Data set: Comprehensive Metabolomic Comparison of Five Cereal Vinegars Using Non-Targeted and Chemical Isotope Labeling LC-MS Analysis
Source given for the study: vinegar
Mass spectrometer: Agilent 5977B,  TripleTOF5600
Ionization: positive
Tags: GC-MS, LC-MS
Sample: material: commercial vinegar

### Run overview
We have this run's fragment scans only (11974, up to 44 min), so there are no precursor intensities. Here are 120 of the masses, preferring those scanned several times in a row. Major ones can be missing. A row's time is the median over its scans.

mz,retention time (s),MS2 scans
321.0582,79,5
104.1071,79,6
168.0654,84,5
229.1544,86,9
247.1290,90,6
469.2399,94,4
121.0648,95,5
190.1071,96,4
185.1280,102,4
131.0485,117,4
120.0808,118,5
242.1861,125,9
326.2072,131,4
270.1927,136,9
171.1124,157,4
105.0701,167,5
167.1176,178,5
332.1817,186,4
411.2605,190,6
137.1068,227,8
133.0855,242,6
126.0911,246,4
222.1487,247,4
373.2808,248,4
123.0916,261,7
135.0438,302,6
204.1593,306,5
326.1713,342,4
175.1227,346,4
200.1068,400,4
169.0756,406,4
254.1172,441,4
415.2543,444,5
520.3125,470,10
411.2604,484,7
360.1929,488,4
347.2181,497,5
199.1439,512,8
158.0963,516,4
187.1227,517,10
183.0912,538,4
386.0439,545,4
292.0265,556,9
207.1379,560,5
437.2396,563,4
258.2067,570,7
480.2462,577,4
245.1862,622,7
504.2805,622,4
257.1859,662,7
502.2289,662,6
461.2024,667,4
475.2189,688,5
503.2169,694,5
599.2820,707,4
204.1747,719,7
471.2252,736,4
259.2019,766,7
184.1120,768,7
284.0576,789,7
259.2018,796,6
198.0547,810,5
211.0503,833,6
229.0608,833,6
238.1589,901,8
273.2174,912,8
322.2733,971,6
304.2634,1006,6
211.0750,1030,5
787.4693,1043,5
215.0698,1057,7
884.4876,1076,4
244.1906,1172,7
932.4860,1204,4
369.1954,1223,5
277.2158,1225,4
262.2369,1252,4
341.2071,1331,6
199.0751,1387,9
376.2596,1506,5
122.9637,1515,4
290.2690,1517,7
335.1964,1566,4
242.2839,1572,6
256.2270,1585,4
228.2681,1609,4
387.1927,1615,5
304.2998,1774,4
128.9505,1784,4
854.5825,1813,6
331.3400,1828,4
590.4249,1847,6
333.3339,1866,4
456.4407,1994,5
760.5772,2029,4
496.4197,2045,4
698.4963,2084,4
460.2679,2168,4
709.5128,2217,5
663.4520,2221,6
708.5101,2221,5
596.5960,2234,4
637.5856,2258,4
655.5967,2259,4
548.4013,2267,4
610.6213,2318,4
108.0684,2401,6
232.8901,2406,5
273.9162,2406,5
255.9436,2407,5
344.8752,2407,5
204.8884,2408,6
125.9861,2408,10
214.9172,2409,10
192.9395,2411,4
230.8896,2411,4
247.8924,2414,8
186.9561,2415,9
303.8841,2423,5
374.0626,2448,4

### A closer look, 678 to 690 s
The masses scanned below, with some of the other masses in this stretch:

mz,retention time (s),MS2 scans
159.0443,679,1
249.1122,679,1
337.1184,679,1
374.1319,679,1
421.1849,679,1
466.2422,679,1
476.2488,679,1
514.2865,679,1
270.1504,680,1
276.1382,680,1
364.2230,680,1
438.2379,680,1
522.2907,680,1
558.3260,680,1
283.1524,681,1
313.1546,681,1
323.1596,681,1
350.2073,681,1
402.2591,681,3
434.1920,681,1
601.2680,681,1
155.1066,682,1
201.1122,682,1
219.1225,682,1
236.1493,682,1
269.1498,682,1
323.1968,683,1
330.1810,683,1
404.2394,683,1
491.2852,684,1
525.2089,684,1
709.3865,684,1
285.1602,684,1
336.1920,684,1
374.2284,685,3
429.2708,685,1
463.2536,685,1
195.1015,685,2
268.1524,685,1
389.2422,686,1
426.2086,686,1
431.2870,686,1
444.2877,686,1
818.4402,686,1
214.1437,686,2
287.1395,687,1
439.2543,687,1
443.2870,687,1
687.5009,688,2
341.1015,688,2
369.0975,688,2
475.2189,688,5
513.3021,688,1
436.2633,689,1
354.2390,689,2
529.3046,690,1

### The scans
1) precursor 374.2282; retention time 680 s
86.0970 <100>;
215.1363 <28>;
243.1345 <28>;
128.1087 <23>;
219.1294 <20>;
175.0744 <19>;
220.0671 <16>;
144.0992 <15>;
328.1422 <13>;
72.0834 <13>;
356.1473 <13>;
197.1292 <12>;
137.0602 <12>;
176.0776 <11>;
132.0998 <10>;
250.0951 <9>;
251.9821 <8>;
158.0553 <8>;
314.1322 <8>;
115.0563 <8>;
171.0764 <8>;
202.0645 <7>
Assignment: Ion formula probably C17H32N3O6+. (p = 0.57).
Annotated peaks: 86.0970: C5H12N+ | 137.0602: C8H9O2+ | 158.0553: C5H8N3O3+ | 171.0764: C7H11N2O3+ | 175.0744: C9H9N3O+• | 197.1292: C10H17N2O2+ | 202.0645: C15H8N+ | 243.1345: C11H19N2O4+
Structure candidates for C17H31N3O6 [M+H]+, most likely first: Leu-Glu-Ile, CCC(C)C(NC(=O)C(CCC(=O)O)NC(=O)C(N)CC(C)C)C(=O)O (11%) | Leu-Glu-Leu, CC(C)CC(N)C(=O)NC(CCC(=O)O)C(=O)NC(CC(C)C)C(=O)O (9%) | Ile-Glu-Ile, CCC(C)C(N)C(=O)NC(CCC(=O)O)C(=O)NC(C(=O)O)C(C)CC (8%) | Ile-Glu-Leu, CCC(C)C(N)C(=O)NC(CCC(=O)O)C(=O)NC(CC(C)C)C(=O)O (6%) | none of these (66%)

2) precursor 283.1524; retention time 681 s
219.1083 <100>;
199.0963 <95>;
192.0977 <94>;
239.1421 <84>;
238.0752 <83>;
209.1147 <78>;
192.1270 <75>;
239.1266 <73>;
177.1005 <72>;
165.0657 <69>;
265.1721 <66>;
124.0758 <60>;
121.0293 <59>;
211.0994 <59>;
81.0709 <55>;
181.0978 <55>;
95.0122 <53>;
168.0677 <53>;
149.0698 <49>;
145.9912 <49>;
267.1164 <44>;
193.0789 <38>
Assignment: By mass alone: 81.0709 C6H9+. No formula scored well. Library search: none.

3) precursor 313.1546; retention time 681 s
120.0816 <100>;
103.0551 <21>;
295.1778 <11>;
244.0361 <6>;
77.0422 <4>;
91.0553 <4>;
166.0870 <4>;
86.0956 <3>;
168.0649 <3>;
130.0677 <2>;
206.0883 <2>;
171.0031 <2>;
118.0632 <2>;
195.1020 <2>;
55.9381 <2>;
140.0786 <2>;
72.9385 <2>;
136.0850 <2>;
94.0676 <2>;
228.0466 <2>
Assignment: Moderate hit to Phe-Phe, NC(Cc1ccccc1)C(=O)NC(Cc1ccccc1)C(=O)O; C18H20N2O3 as [M+H]+. The formula is firmer than the structure.
Annotated peaks: 91.0553: C7H7+ | 103.0551: C8H7+ | 120.0816: C8H10N+ | 166.0870: C9H12NO2+

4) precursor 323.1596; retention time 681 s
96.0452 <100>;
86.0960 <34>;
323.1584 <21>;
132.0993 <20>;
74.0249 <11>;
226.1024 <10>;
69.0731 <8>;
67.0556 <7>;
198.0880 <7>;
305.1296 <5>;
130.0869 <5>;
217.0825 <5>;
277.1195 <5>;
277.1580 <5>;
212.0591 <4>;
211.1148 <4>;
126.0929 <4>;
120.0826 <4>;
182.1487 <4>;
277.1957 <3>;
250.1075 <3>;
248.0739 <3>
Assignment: C16H23N2O5+; most likely C16H22N2O5 as [M+H]+. No structure assigned. (p = 0.73).
Annotated peaks: 74.0249: C2H4NO2+ | 86.0960: C5H12N+ | 96.0452: C5H6NO+ | 130.0869: C6H12NO2+ | 217.0825: C8H13N2O5+ | 277.1195: C14H17N2O4+ | 323.1584: C16H23N2O5+ (precursor)

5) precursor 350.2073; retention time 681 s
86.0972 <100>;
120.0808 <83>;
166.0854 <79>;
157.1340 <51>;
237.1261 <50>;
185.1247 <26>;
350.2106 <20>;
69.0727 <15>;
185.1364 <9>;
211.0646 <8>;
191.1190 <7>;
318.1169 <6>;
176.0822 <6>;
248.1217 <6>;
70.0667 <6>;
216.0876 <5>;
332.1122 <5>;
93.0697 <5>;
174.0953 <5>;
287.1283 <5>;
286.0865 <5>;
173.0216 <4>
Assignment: [M+H]+ of C18H27N3O4; a weak lead is Ile-Ala-Phe, CCC(C)C(N)C(=O)NC(C)C(=O)NC(Cc1ccccc1)C(=O)O or something close to it. (p = 0.53). Class: Polypeptides.
Annotated peaks: 86.0972: C5H12N+ | 93.0697: C7H9+ | 120.0808: C8H10N+ | 157.1340: C8H17N2O+ | 166.0854: C9H12NO2+ | 176.0822: C9H10N3O+ | 191.1190: C11H15N2O+ | 350.2106: C18H28N3O4+ (precursor)
Structure candidates for C18H27N3O4 [M+H]+, most likely first: Ile-Ala-Phe, CCC(C)C(N)C(=O)NC(C)C(=O)NC(Cc1ccccc1)C(=O)O (41%) | Leu-Ala-Phe, CC(C)CC(N)C(=O)NC(C)C(=O)NC(Cc1ccccc1)C(=O)O (6%) | none of these (53%)

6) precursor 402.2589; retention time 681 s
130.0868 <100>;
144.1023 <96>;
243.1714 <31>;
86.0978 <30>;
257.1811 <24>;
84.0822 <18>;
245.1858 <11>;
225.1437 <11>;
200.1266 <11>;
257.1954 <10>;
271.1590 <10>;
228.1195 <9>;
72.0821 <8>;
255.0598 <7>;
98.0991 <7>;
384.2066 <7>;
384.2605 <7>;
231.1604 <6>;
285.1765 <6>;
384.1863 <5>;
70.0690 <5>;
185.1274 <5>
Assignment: C19H36N3O6+; most likely C19H35N3O6 as [M+H]+. No structure assigned. (p = 0.93).
Annotated peaks: 130.0868: C6H12NO2+ | 144.1023: C7H14NO2+ | 185.1274: C9H17N2O2+ | 225.1437: C8H21N2O5+ | 228.1195: C6H18N3O6+ | 231.1604: C12H23O4+ | 243.1714: C12H23N2O3+ | 245.1858: C12H25N2O3+

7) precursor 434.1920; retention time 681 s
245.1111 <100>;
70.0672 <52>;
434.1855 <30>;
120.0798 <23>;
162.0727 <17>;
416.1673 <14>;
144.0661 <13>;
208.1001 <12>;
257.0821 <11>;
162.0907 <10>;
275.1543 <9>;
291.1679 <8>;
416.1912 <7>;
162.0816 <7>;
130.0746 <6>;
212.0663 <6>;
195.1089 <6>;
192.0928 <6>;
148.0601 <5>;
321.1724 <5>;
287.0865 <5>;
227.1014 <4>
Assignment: Ion formula probably C21H28N3O7+.

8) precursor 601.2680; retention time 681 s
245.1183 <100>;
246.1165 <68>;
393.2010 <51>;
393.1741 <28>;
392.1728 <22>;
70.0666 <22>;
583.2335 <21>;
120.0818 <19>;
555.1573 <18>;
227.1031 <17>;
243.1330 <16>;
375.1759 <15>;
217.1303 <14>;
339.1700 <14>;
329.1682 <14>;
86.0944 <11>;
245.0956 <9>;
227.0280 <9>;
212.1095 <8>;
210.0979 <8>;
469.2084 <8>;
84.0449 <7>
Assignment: By mass alone: 120.0818 C8H10N+, 84.0449 C4H6NO+. Possible markers: 120.0818 (phenylalanine immonium). No formula scored well. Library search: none.

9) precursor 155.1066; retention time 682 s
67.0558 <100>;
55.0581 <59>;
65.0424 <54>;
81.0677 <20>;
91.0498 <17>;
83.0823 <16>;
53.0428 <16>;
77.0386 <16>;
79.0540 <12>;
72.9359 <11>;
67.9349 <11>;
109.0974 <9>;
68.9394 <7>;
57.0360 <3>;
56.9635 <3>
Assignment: Ion formula probably C9H15O2+. This spectrum alone may not be enough to confirm it. Some main peaks are unassigned, so the spectrum may be mixed.

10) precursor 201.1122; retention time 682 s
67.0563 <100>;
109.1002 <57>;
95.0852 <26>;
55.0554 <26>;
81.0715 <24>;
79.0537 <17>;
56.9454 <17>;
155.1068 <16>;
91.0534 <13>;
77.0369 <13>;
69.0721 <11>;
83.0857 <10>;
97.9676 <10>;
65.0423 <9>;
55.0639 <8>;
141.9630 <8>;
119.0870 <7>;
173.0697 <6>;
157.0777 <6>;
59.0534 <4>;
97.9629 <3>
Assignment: Ion formula probably C10H17O4+. This spectrum alone may not be enough to confirm it.

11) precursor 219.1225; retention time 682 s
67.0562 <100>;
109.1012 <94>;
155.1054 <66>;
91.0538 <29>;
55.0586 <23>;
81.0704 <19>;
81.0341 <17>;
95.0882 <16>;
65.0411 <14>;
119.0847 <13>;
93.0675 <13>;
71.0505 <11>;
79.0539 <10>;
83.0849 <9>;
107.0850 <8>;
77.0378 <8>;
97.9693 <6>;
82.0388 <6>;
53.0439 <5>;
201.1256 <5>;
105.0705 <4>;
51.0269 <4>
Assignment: Ion formula probably C10H19O5+. This spectrum alone may not be enough to confirm it.

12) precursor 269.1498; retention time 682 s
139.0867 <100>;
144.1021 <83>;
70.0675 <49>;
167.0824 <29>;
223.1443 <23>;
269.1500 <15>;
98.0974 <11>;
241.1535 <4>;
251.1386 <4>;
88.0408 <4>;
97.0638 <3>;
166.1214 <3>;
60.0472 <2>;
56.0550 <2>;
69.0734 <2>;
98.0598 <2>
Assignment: C13H21N2O4+; most likely C13H20N2O4 as [M+H]+. No structure assigned. (p = 0.99).
Annotated peaks: 98.0974: C6H12N+ | 139.0867: C7H11N2O+ | 144.1021: C7H14NO2+ | 167.0824: C8H11N2O2+ | 223.1443: C12H19N2O2+ | 241.1535: C12H21N2O3+ | 251.1386: C13H19N2O3+ | 269.1500: C13H21N2O4+ (precursor)

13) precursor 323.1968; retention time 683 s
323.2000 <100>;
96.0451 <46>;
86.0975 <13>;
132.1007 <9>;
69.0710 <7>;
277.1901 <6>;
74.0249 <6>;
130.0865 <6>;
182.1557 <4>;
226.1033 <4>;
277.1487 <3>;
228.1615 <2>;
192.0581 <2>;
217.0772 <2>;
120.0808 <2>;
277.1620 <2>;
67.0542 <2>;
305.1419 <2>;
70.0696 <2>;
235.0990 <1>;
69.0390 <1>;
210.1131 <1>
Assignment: Tentative formulas, best first: C17H27N2O4+ 0.81. Top candidate: [M+H]+ of C17H26N2O4. Under C17H27N2O4+: peaks explained: 277.1901 C16H25N2O2+, 130.0865 C6H12NO2+, 120.0808 C8H10N+, 96.0451 C5H6NO+, 86.0975 C5H12N+, 74.0249 C2H4NO2+, 69.0710 C5H9+. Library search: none.

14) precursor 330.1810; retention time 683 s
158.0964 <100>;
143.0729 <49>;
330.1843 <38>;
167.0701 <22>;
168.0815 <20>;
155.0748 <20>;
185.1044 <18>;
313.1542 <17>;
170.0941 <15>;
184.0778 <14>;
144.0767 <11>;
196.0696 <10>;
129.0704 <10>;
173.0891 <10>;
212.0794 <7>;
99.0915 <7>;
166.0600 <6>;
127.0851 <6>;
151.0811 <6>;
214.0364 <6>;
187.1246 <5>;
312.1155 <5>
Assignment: Appears at about the same time as scan 3, and the two masses fit one molecule, C18H20N2O3, as [M+H]+ there and [M+NH4]+ here. That would make the ion C18H24N3O3+.
Annotated peaks: 99.0915: C5H11N2+ | 129.0704: C10H9+ | 143.0729: C10H9N+• | 158.0964: C11H12N+ | 167.0701: C9H11O3+ | 168.0815: C12H10N+ | 313.1542: C18H21N2O3+ | 330.1843: C18H24N3O3+ (precursor)
Structure candidates for C18H23N3O3 [M+H]+, most likely first: CC1NC(C(=O)NC(C(=O)O)C(C)C)Cc2c1[nH]c1ccccc21 (in silico) (13%) | none of these (87%)

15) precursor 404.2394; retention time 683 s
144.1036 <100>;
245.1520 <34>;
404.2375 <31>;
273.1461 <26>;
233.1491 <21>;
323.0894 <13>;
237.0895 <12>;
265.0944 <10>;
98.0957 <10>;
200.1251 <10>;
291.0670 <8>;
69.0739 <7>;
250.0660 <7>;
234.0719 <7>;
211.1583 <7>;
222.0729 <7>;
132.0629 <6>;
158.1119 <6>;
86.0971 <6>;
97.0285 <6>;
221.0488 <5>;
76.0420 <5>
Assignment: C18H34N3O7+; most likely C18H33N3O7 as [M+H]+. No structure assigned. Some main peaks are unassigned, so the spectrum may be mixed.

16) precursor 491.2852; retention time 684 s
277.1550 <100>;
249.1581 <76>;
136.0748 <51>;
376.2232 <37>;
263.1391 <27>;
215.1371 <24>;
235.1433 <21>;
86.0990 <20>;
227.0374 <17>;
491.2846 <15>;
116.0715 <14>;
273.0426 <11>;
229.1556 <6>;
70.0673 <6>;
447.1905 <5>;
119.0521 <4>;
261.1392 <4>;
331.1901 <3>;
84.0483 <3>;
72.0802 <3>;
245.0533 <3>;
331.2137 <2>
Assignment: C25H39N4O6+; most likely C25H38N4O6 as [M+H]+. No structure assigned. (p = 0.97).
Annotated peaks: 116.0715: C5H10NO2+ | 229.1556: C11H21N2O3+ | 235.1433: C13H19N2O2+ | 263.1391: C14H19N2O3+ | 277.1550: C15H21N2O3+ | 376.2232: C20H30N3O4+ | 491.2846: C25H39N4O6+ (precursor)
Structure candidates for C25H38N4O6 [M+H]+, most likely first: CC(C)CC(N)C(=O)NC(Cc1ccc(O)cc1)C(=O)NC(C(=O)N1CCCC1C(=O)O)C(C)C (in silico) (6%) | CC(C)CC(NC(=O)C(N)Cc1ccc(O)cc1)C(=O)NC(C(=O)N1CCCC1C(=O)O)C(C)C (in silico) (3%) | CCC(C)C(N)C(=O)NC(Cc1ccc(O)cc1)C(=O)NC(C(=O)N1CCCC1C(=O)O)C(C)C (in silico) (3%) | none of these (88%)

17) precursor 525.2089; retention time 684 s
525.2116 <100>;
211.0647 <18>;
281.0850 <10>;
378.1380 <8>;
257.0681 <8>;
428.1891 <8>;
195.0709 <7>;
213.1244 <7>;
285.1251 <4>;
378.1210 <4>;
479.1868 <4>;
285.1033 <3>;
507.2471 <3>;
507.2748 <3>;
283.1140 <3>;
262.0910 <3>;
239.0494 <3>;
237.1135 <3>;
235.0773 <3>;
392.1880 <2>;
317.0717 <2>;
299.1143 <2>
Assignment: No formula scored well. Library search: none.

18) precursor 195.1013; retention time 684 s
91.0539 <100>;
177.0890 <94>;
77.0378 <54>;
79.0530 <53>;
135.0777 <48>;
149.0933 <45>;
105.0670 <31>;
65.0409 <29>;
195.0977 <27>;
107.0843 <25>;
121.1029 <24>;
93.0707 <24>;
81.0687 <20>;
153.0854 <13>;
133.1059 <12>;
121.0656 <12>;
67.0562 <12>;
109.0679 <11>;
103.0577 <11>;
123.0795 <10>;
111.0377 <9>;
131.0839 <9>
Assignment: Ion formula probably C11H15O3+. This spectrum alone may not be enough to confirm it.

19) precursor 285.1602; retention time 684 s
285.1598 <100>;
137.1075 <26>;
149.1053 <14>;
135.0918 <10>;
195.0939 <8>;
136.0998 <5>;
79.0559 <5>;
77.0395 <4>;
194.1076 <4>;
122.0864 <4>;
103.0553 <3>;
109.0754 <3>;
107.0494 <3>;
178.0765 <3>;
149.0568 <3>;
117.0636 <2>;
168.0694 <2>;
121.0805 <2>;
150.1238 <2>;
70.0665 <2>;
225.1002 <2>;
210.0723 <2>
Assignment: By mass alone: 137.1075 C8H13N2+, 135.0918 C8H11N2+, 103.0553 C8H7+, 77.0395 C6H5+. No formula scored well. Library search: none.

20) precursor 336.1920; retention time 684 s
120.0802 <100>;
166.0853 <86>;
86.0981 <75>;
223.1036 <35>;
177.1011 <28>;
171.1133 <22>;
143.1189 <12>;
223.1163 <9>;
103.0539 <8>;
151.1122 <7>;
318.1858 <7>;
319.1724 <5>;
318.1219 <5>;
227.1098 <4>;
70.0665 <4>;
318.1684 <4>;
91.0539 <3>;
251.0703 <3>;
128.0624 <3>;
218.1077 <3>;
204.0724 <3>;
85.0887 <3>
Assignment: [M+H]+ of C17H25N3O4; a weak lead is Ile-Gly-Phe, CCC(C)C(N)C(=O)NCC(=O)NC(Cc1ccccc1)C(=O)O or something close to it. (p = 0.52).
Annotated peaks: 103.0539: C8H7+ | 120.0802: C8H10N+ | 143.1189: C7H15N2O+ | 151.1122: C10H15O+ | 166.0853: C9H12NO2+ | 171.1133: C8H15N2O2+
Structure candidates for C17H25N3O4 [M+H]+, most likely first: Ile-Gly-Phe, CCC(C)C(N)C(=O)NCC(=O)NC(Cc1ccccc1)C(=O)O (35%) | Leu-Gly-Phe, CC(C)CC(N)C(=O)NCC(=O)NC(Cc1ccccc1)C(=O)O (15%) | none of these (50%)

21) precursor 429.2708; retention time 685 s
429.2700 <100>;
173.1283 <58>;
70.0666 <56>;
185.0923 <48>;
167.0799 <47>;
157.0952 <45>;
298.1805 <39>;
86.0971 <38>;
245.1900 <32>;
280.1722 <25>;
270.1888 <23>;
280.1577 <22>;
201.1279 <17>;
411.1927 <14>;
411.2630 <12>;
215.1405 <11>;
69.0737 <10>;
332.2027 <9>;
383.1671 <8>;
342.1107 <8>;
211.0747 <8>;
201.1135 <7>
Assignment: Ion formula probably C20H37N4O6+. (p = 0.78).
Annotated peaks: 86.0971: C5H12N+ | 173.1283: C8H17N2O2+ | 185.0923: C8H13N2O3+ | 201.1279: C14H17O+ | 211.0747: C14H11O2+ | 215.1405: C10H19N2O3+ | 245.1900: C17H25O+ | 280.1577: C18H20N2O+• | 298.1805: C19H24NO2+ | 411.2630: C20H35N4O5+ | 429.2700: C20H37N4O6+ (precursor)

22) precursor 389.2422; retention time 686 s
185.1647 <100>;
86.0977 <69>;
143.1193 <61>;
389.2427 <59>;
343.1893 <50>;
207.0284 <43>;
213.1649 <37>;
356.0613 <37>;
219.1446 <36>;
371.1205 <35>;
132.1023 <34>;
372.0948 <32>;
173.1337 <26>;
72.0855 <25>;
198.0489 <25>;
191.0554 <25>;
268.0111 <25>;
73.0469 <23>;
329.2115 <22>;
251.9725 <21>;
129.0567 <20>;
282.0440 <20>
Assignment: By mass alone: 173.1337 C13H17+, 86.0977 C5H12N+. Possible markers: 86.0977 (leucine or isoleucine immonium). No formula scored well. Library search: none.

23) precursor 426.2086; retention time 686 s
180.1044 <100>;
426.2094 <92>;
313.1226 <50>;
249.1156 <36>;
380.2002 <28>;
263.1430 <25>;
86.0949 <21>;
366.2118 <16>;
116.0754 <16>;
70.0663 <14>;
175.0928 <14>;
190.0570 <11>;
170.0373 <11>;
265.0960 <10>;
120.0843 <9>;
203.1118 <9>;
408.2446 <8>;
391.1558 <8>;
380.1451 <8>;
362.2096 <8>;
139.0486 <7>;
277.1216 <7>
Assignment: By mass alone: 70.0663 C4H8N+. No formula scored well. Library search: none.

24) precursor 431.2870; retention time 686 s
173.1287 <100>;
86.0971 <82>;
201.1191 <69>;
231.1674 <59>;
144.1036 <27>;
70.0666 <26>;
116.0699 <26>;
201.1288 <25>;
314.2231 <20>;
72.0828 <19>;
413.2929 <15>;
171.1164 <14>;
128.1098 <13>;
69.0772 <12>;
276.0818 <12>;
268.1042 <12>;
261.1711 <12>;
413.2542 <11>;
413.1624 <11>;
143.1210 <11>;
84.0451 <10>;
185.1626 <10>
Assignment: By mass alone: 116.0699 C5H10NO2+, 86.0971 C5H12N+, 84.0451 C4H6NO+. Possible markers: 86.0971 (leucine or isoleucine immonium). No formula scored well. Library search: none.

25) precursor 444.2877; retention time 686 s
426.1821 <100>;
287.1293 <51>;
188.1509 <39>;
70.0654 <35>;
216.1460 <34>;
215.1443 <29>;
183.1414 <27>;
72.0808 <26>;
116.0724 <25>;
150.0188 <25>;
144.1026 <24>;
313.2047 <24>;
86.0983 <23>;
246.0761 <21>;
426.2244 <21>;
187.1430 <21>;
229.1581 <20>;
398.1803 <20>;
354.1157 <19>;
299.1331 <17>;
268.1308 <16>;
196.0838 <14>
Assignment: By mass alone: 144.1026 C7H14NO2+, 72.0808 C4H10N+, 70.0654 C4H8N+. Possible markers: 70.0654 (proline immonium). No formula scored well. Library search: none.

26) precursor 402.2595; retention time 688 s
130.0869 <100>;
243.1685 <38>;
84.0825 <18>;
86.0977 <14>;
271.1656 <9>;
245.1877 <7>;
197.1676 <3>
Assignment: C19H36N3O6+; most likely C19H35N3O6 as [M+H]+. No structure assigned. (p = 0.97).
Annotated peaks: 86.0977: C5H12N+ | 130.0869: C6H12NO2+ | 245.1877: C12H25N2O3+ | 271.1656: C13H23N2O4+

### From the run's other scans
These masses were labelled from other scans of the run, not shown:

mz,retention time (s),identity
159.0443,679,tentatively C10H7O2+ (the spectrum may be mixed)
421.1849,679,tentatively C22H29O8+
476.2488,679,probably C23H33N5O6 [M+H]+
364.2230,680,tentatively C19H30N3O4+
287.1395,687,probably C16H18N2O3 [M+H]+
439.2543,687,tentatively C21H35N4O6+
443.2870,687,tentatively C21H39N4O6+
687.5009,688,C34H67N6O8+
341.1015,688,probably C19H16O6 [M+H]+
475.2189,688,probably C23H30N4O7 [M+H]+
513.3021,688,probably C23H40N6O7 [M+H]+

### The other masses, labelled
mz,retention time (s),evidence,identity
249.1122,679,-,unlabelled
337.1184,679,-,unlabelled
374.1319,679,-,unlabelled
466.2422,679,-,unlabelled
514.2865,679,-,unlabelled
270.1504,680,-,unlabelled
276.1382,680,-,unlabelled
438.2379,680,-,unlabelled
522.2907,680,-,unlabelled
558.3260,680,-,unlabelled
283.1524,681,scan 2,unlabelled
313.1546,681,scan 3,"tentatively Phe-Phe or an isomer, C18H20N2O3 [M+H]+"
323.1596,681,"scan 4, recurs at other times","probably C16H22N2O5 [M+H]+ (perhaps background, or a peak's tail)"
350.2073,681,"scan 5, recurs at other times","tentatively Ile-Ala-Phe or an isomer, C18H27N3O4 [M+H]+ (perhaps background, or a peak's tail)"
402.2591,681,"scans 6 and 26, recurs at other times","probably C19H35N3O6 [M+H]+ (perhaps background, or a peak's tail)"
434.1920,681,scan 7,tentatively C21H28N3O7+
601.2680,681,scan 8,unlabelled
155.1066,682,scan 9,tentatively C9H15O2+ (the spectrum may be mixed)
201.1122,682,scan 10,tentatively C10H17O4+
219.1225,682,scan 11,tentatively C10H19O5+
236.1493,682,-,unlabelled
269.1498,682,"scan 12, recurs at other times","probably C13H20N2O4 [M+H]+ (perhaps background, or a peak's tail)"
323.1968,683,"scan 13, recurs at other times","unlabelled (perhaps background, or a peak's tail)"
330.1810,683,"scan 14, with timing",probably [M+NH4]+ of the molecule that gives 313.1546 (tentatively Phe-Phe or an isomer)
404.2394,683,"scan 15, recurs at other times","probably C18H33N3O7 [M+H]+ (the spectrum may be mixed) (perhaps background, or a peak's tail)"
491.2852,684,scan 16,probably C25H38N4O6 [M+H]+
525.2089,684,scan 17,unlabelled
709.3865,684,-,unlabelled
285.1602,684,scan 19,unlabelled
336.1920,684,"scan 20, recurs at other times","tentatively Ile-Gly-Phe or an isomer, C17H25N3O4 [M+H]+ (perhaps background, or a peak's tail)"
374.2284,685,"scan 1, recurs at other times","tentatively C17H32N3O6+ (perhaps background, or a peak's tail)"
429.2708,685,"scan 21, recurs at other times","tentatively C20H37N4O6+ (perhaps background, or a peak's tail)"
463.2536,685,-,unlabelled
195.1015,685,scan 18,tentatively C11H15O3+
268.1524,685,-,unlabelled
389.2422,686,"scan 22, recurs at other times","unlabelled (perhaps background, or a peak's tail)"
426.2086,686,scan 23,unlabelled
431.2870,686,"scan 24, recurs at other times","unlabelled (perhaps background, or a peak's tail)"
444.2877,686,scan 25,unlabelled
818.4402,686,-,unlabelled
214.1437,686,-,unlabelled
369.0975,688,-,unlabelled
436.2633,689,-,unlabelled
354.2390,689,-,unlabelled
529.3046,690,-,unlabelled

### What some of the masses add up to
- At 681 s, 2 masses probably come from one molecule, tentatively Phe-Phe or an isomer (C18H20N2O3): 313.1546 [M+H]+ and 330.1810 [M+NH4]+.